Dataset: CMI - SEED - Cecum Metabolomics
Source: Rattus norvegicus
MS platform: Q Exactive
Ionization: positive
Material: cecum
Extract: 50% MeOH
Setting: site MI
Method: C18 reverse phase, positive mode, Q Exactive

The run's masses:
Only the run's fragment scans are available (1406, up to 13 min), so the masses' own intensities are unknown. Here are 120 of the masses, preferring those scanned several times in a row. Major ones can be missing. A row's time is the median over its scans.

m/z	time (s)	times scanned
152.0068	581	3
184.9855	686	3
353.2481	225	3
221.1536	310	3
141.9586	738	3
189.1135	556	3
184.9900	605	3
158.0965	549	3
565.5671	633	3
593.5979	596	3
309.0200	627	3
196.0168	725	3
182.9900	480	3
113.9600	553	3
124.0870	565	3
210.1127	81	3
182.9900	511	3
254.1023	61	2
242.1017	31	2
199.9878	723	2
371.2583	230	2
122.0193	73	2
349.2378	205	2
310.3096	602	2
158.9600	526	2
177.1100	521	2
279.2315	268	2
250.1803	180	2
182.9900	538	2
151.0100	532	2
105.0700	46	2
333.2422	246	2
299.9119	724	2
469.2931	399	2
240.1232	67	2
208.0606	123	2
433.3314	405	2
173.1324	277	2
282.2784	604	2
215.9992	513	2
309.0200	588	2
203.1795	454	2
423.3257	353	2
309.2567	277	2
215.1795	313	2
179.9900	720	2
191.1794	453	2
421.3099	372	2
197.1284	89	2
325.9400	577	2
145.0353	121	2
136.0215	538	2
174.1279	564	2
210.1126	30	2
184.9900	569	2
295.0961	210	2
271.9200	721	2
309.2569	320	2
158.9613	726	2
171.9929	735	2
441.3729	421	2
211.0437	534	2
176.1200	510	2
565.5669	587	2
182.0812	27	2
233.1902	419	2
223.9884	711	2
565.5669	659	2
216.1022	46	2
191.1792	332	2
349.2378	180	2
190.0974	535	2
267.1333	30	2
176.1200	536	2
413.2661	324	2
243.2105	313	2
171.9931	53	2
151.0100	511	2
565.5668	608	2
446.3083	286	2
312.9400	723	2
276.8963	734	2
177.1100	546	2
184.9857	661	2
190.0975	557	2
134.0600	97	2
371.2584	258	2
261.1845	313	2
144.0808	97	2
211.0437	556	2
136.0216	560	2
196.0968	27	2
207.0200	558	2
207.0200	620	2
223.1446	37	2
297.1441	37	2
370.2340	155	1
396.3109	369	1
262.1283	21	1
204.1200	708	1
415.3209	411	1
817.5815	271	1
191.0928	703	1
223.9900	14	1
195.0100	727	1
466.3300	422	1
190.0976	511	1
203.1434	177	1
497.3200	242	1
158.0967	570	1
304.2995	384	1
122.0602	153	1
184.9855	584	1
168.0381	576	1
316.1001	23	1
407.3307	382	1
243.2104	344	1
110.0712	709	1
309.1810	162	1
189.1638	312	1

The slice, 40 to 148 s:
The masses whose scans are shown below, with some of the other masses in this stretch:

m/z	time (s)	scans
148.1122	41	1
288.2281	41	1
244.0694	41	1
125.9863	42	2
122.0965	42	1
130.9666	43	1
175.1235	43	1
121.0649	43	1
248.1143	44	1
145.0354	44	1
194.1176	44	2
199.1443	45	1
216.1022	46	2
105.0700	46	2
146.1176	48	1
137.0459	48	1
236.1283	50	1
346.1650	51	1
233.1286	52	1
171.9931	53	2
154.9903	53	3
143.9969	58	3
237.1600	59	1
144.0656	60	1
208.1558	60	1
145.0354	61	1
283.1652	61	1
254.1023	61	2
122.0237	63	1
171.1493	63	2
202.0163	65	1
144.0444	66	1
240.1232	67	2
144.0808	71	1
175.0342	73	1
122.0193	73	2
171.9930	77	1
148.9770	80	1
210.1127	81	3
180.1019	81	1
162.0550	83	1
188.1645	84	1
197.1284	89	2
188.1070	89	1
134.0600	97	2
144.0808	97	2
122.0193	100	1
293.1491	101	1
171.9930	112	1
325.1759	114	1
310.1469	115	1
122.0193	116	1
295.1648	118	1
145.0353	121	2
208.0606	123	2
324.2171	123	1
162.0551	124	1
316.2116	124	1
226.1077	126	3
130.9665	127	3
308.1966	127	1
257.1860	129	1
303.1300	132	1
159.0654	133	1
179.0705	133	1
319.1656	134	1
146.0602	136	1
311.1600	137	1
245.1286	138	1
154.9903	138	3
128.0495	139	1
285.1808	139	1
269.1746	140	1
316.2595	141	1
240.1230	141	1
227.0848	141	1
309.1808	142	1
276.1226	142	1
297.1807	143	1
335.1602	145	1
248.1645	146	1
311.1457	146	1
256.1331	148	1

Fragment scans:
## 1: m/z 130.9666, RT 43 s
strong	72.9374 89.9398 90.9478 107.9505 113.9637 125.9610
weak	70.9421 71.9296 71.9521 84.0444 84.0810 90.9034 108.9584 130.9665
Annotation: Likely inorganic or metal-containing ion. Estimated probability 0.80.

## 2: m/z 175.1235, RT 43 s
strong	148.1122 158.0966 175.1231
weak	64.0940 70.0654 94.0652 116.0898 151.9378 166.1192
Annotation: C11H15N2+; most likely C11H14N2 as [M+H]+. No structure assigned. Estimated probability 0.84.
Assigned peaks:
- 70.0654: C4H8N+ (C7H7N lost)
- 94.0652: C6H8N+ (C5H7N lost)
- 148.1122: C10H14N+ (HCN lost)
- 158.0966: C11H12N+ (NH3 lost)
- 175.1231: precursor

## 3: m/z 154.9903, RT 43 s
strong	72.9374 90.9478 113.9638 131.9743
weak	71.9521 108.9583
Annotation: Likely inorganic or metal-containing ion. Estimated probability 0.80.

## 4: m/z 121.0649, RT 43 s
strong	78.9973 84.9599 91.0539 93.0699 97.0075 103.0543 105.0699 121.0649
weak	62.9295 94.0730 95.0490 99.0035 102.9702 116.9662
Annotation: The ion is C8H9O+.

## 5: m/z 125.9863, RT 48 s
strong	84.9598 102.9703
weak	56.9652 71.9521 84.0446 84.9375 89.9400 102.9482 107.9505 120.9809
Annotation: Likely inorganic or metal-containing ion. Estimated probability 0.80.

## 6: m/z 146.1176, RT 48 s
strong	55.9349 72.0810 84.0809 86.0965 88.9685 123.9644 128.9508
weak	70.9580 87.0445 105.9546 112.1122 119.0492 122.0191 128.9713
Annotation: The ion is C7H16NO2+. Some main peaks are unassigned, so the spectrum may be mixed.

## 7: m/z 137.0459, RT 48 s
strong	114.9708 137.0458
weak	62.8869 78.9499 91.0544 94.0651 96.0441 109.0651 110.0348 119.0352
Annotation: Ion formula probably C5H5N4O+.

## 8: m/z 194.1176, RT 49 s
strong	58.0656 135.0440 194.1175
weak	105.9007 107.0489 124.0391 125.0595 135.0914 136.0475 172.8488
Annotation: [M]+ of C11H16NO2; best candidate, uncertain: (4-carboxyphenyl)methyl-trimethylazanium, C[N+](C)(C)Cc1ccc(C(=O)O)cc1. Estimated probability 0.57.
Ranked candidates for C11H16NO2 [M]+:
- (4-carboxyphenyl)methyl-trimethylazanium, C[N+](C)(C)Cc1ccc(C(=O)O)cc1, p=57%
- (3-carboxyphenyl)methyl-trimethylazanium, C[N+](C)(C)Cc1cccc(C(=O)O)c1, p=6%
- none of these, p=37%
Assigned peaks:
- 58.0656: C3H8N+ (C8H8O2 lost)
- 135.0440: C8H7O2+ (C3H9N lost)
- 194.1175: precursor

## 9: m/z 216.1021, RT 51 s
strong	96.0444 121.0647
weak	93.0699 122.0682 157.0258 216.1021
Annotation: C13H14NO2+; most likely C13H13NO2 as [M+H]+. No structure assigned. Estimated probability 0.81.
Assigned peaks:
- 93.0699: C7H9+ (C6H5NO2 lost)
- 96.0444: C5H6NO+ (C8H8O lost)
- 121.0647: C8H9O+ (C5H5NO lost)
- 216.1021: precursor

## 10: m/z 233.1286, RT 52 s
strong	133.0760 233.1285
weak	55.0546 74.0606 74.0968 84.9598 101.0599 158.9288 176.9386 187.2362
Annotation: Ion formula probably C13H17N2O2+. This ion alone may not settle the call. Estimated probability 0.80.
Assigned peaks:
- 55.0546: C4H7+ (C9H10N2O2 lost)
- 74.0606: C3H8NO+ (C10H9NO lost)
- 74.0968: C4H12N+ (C9H5NO2 lost)
- 101.0599: C5H9O2+ (C8H8N2 lost)
- 133.0760: C8H9N2+ (C5H8O2 lost)
- 233.1285: precursor

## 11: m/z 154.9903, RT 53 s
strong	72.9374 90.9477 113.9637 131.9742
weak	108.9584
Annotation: Likely inorganic or metal-containing ion. Estimated probability 0.80.

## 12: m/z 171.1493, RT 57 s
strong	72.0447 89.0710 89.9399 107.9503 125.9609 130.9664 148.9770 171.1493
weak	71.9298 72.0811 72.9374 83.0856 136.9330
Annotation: Ion formula probably C9H19N2O+. Some main peaks are unassigned, so the spectrum may be mixed.

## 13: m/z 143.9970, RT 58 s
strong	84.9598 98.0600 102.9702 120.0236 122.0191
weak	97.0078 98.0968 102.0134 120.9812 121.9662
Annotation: Likely inorganic or metal-containing ion. A better scan would help confirm this. Estimated probability 0.78.

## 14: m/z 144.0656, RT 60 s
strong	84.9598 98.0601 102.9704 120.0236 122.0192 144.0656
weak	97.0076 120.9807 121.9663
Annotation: Ion formula probably C6H10NO3+. The call may need more than this one scan. Some main peaks are unassigned, so the spectrum may be mixed.

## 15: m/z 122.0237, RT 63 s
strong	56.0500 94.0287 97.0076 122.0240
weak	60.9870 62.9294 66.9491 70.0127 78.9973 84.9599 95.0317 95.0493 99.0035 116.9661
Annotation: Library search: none. No formula scored well. Neutral losses: CO to 94.0287. By mass alone: 94.0287 C5H4NO+, 56.0500 C3H6N+.

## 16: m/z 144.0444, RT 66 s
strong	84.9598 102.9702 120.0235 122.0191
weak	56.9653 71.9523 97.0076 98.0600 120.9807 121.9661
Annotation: The ion is C9H6NO+. This ion alone may not settle the call. Some main peaks are unassigned, so the spectrum may be mixed.

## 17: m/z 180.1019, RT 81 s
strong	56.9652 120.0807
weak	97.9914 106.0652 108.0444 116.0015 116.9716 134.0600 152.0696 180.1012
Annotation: [M+H]+ of C10H13NO2; best candidate, uncertain: Methyl l-phenylalaninate, COC(=O)C(N)Cc1ccccc1. Estimated probability 0.59.
Ranked candidates for C10H13NO2 [M+H]+:
- Methyl l-phenylalaninate, COC(=O)C(N)Cc1ccccc1, p=59%
- none of these, p=41%
Assigned peaks:
- 106.0652: C7H8N+ (C3H6O2 lost)
- 108.0444: C6H6NO+ (C4H8O lost)
- 120.0807: C8H10N+ (C2H4O2 lost)
- 134.0600: C8H8NO+ (C2H6O lost)
- 180.1012: precursor

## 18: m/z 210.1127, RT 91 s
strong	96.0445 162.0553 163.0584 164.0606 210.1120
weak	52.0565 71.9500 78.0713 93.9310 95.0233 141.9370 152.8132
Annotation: Ion formula probably C11H16NO3+. A better scan would help confirm this.

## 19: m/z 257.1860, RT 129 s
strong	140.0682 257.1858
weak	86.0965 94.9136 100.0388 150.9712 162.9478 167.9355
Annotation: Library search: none. No formula scored well. By mass alone: 100.0388 C4H6NO2+, 86.0965 C5H12N+.

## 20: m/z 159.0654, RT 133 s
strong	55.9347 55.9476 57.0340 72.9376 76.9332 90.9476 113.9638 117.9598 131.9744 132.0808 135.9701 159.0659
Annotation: Likely inorganic or metal-containing ion. A better scan would help confirm this. Estimated probability 0.78.

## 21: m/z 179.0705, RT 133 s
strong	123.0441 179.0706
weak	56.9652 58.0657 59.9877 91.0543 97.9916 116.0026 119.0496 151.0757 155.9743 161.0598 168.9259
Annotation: C10H11O3+; most likely C10H10O3 as [M+H]+. No structure assigned. Estimated probability 0.76.
Ranked candidates for C10H10O3 [M+H]+:
- 5,6-dihydroxy-2-methyl-2,3-dihydroinden-1-one, CC1Cc2cc(O)c(O)cc2C1=O, p=9%
- Coniferyl aldehyde, COc1cc(C=CC=O)ccc1O, p=5%
- none of these, p=86%
Assigned peaks:
- 91.0543: C7H7+ (C3H4O3 lost)
- 119.0496: C8H7O+ (C2H4O2 lost)
- 123.0441: C7H7O2+ (C3H4O lost)
- 151.0757: C9H11O2+ (CO lost)
- 161.0598: C10H9O2+ (H2O lost)
- 179.0706: precursor

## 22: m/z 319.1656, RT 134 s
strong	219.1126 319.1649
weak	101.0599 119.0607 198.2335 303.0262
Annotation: Ion formula probably C17H23N2O4+. A better scan would help confirm this. Estimated probability 0.70.
Assigned peaks:
- 101.0599: C5H9O2+
- 119.0607: C7H7N2+
- 219.1126: C12H15N2O2+ (C5H8O2 lost)
- 319.1649: precursor

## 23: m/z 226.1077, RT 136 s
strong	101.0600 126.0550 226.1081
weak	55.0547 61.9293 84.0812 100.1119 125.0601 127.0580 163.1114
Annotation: Ion formula probably C11H16NO4+. A better scan would help confirm this. Estimated probability 0.77.
Ranked candidates for C11H15NO4 [M+H]+:
- 5-(3-hydroxy-2-methyl-4-oxo-1-pyridinyl)pentanoic acid, Cc1c(O)c(=O)ccn1CCCCC(=O)O, p=9%
- Cc1c(O)c(=O)ccn1C1CCC(CO)O1, p=3%
- none of these, p=88%
Assigned peaks:
- 55.0547: C4H7+ (C7H9NO4 lost)
- 84.0812: C5H10N+ (C6H6O4 lost)
- 101.0600: C5H9O2+ (C6H7NO2 lost)
- 125.0601: C7H9O2+ (C4H7NO2 lost)
- 126.0550: C6H8NO2+ (C5H8O2 lost)
- 226.1081: precursor

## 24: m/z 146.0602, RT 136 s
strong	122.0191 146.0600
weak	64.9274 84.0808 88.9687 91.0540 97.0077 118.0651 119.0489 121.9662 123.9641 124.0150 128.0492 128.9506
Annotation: The ion is C9H8NO+.

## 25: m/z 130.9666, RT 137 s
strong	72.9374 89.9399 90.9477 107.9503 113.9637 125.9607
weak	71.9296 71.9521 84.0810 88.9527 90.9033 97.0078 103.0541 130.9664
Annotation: Likely inorganic or metal-containing ion. Estimated probability 0.80.

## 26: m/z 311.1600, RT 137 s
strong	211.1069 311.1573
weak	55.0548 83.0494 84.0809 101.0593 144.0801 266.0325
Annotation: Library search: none. Candidate ion formulas, none certain: C15H23N2O5+, score 0.86. Top candidate: [M+H]+ of C15H22N2O5. If C15H23N2O5+: assigned ions: 211.1069 C10H15N2O3+, 144.0801 C10H10N+, 101.0593 C5H9O2+, 84.0809 C5H10N+, 83.0494 C5H7O+, 55.0548 C4H7+.

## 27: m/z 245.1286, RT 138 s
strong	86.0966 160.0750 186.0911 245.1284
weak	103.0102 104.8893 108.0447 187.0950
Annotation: Ion formula probably C14H17N2O2+. Estimated probability 0.74.
Assigned peaks:
- 86.0966: C5H12N+ (C9H5NO2 lost)
- 108.0447: C6H6NO+ (C8H11NO lost)
- 160.0750: C10H10NO+ (C4H7NO lost)
- 186.0911: C12H12NO+ (C2H5NO lost)
- 245.1284: precursor

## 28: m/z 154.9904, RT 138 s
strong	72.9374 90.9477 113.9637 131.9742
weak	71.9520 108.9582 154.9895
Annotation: Likely inorganic or metal-containing ion. Estimated probability 0.80.

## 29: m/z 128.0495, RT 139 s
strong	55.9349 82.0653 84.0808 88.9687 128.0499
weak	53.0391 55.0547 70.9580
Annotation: The ion is C9H6N+. This ion alone may not settle the call. Some main peaks are unassigned, so the spectrum may be mixed.

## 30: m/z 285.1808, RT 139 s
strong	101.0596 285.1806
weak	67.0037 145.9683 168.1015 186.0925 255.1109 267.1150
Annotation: C14H25N2O4+; most likely C14H24N2O4 as [M+H]+. No structure assigned. A better scan would help confirm this. Estimated probability 0.78.
Assigned peaks:
- 101.0596: C5H9O2+ (C9H16N2O2 lost)
- 168.1015: C9H14NO2+ (C5H11NO2 lost)
- 285.1806: precursor

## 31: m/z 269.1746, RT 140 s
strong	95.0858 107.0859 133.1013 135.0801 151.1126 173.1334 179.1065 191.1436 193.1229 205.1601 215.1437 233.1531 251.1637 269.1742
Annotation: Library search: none. No formula scored well. Neutral losses: H2O to 251.1637, 2 H2O to 233.1531, 3 H2O to 215.1437. By mass alone: 133.1013 C10H13+, 107.0859 C8H11+, 95.0858 C7H11+.

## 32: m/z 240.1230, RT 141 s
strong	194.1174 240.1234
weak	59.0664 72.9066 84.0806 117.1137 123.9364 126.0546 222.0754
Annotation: Ion formula probably C12H18NO4+. Estimated probability 0.78. Class: Carboxylic acids and derivatives.
Assigned peaks:
- 84.0806: C5H10N+ (C7H8O4 lost)
- 126.0546: C6H8NO2+ (C6H10O2 lost)
- 194.1174: C11H16NO2+ (CH2O2 lost)
- 240.1234: precursor

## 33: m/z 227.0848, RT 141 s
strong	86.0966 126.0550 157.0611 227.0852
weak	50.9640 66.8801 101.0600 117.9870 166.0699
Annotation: Ion formula probably C10H15N2O2S+. The call may need more than this one scan. Estimated probability 0.67.
Assigned peaks:
- 86.0966: C5H12N+ (C5H3NO2S lost)
- 101.0600: C5H9O2+ (C5H6N2S lost)
- 126.0550: C6H8NO2+ (C4H7NS lost)
- 227.0852: precursor

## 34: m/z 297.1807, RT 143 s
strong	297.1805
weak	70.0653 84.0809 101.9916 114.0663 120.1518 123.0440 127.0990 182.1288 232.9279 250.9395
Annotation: Likely inorganic or metal-containing ion. A better scan would help confirm this. Estimated probability 0.72.

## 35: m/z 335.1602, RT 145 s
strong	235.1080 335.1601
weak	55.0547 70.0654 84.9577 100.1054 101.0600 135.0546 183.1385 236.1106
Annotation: C17H23N2O5+; most likely C17H22N2O5 as [M+H]+. No structure assigned. A better scan would help confirm this. Estimated probability 0.76.
Assigned peaks:
- 55.0547: C4H7+
- 70.0654: C4H8N+
- 101.0600: C5H9O2+
- 135.0546: C7H7N2O+
- 183.1385: C11H19O2+ (C6H4N2O3 lost)
- 235.1080: C12H15N2O3+ (C5H8O2 lost)
- 335.1601: precursor

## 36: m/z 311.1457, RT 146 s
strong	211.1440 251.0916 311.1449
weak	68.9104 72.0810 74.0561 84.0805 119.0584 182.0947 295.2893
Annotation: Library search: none. No formula scored well. By mass alone: 84.0805 C5H10N+, 72.0810 C4H10N+.

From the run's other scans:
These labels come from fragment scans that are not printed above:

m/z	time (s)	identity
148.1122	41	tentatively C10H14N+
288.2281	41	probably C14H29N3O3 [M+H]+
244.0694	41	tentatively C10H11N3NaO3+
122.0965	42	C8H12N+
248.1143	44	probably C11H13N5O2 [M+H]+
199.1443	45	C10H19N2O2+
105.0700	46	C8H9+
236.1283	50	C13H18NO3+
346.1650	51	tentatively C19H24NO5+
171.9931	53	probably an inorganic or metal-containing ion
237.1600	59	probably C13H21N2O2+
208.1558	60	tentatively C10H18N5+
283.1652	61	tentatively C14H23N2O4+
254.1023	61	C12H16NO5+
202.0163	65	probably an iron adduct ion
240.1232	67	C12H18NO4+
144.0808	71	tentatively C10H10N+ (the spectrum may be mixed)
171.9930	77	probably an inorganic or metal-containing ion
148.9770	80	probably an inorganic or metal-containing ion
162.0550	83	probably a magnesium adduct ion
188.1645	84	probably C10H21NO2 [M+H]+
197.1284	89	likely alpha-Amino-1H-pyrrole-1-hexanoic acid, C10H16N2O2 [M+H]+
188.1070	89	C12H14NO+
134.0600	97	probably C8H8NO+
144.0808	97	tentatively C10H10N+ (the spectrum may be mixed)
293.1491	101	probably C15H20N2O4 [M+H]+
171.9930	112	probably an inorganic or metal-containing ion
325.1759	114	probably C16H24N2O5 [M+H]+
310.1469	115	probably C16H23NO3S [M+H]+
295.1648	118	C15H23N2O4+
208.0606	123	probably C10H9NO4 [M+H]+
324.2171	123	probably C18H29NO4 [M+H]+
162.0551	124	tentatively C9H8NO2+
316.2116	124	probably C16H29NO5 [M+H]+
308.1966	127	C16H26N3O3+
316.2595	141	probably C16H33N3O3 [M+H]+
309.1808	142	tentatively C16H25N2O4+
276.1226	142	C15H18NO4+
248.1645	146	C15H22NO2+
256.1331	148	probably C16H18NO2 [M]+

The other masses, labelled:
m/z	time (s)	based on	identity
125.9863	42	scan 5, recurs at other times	probably an inorganic or metal-containing ion (perhaps background, or a peak's tail)
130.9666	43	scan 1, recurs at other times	probably an inorganic or metal-containing ion (perhaps background, or a peak's tail)
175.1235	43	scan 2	probably C11H14N2 [M+H]+
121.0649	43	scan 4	probably C8H9O+
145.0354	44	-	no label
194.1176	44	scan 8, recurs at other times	tentatively (4-carboxyphenyl)methyl-trimethylazanium, C11H16NO2 [M]+, usually a lab contaminant (perhaps background, or a peak's tail)
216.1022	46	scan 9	probably C13H13NO2 [M+H]+
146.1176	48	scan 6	probably C7H16NO2+ (the spectrum may be mixed)
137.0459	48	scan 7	tentatively C5H5N4O+
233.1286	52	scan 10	tentatively C13H17N2O2+
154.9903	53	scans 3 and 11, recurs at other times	probably an inorganic or metal-containing ion (perhaps background, or a peak's tail)
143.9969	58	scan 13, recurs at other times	probably an inorganic or metal-containing ion (perhaps background, or a peak's tail)
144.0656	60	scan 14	tentatively C6H10NO3+ (the spectrum may be mixed)
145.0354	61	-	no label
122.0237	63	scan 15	no label
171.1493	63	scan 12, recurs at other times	tentatively C9H19N2O+ (the spectrum may be mixed) (perhaps background, or a peak's tail)
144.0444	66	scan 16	probably C9H6NO+ (the spectrum may be mixed)
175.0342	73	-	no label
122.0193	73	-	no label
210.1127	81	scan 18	tentatively C11H16NO3+
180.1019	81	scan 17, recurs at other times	tentatively Methyl l-phenylalaninate, C10H13NO2 [M+H]+ (perhaps background, or a peak's tail)
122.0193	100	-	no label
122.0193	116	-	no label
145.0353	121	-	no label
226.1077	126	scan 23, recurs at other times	tentatively C11H16NO4+ (perhaps background, or a peak's tail)
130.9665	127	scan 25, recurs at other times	probably an inorganic or metal-containing ion (perhaps background, or a peak's tail)
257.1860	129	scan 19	no label
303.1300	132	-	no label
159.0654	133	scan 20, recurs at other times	probably an inorganic or metal-containing ion (perhaps background, or a peak's tail)
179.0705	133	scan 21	probably C10H10O3 [M+H]+
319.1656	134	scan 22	tentatively C17H23N2O4+
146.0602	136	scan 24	probably C9H8NO+
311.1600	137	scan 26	no label
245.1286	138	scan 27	tentatively C14H17N2O2+
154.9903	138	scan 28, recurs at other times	probably an inorganic or metal-containing ion (perhaps background, or a peak's tail)
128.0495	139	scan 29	probably C9H6N+ (the spectrum may be mixed)
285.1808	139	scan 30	probably C14H24N2O4 [M+H]+
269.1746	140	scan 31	no label
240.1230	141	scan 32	tentatively C12H18NO4+
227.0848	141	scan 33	tentatively C10H15N2O2S+
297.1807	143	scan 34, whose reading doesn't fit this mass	no label
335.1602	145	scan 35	probably C17H22N2O5 [M+H]+
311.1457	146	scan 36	no label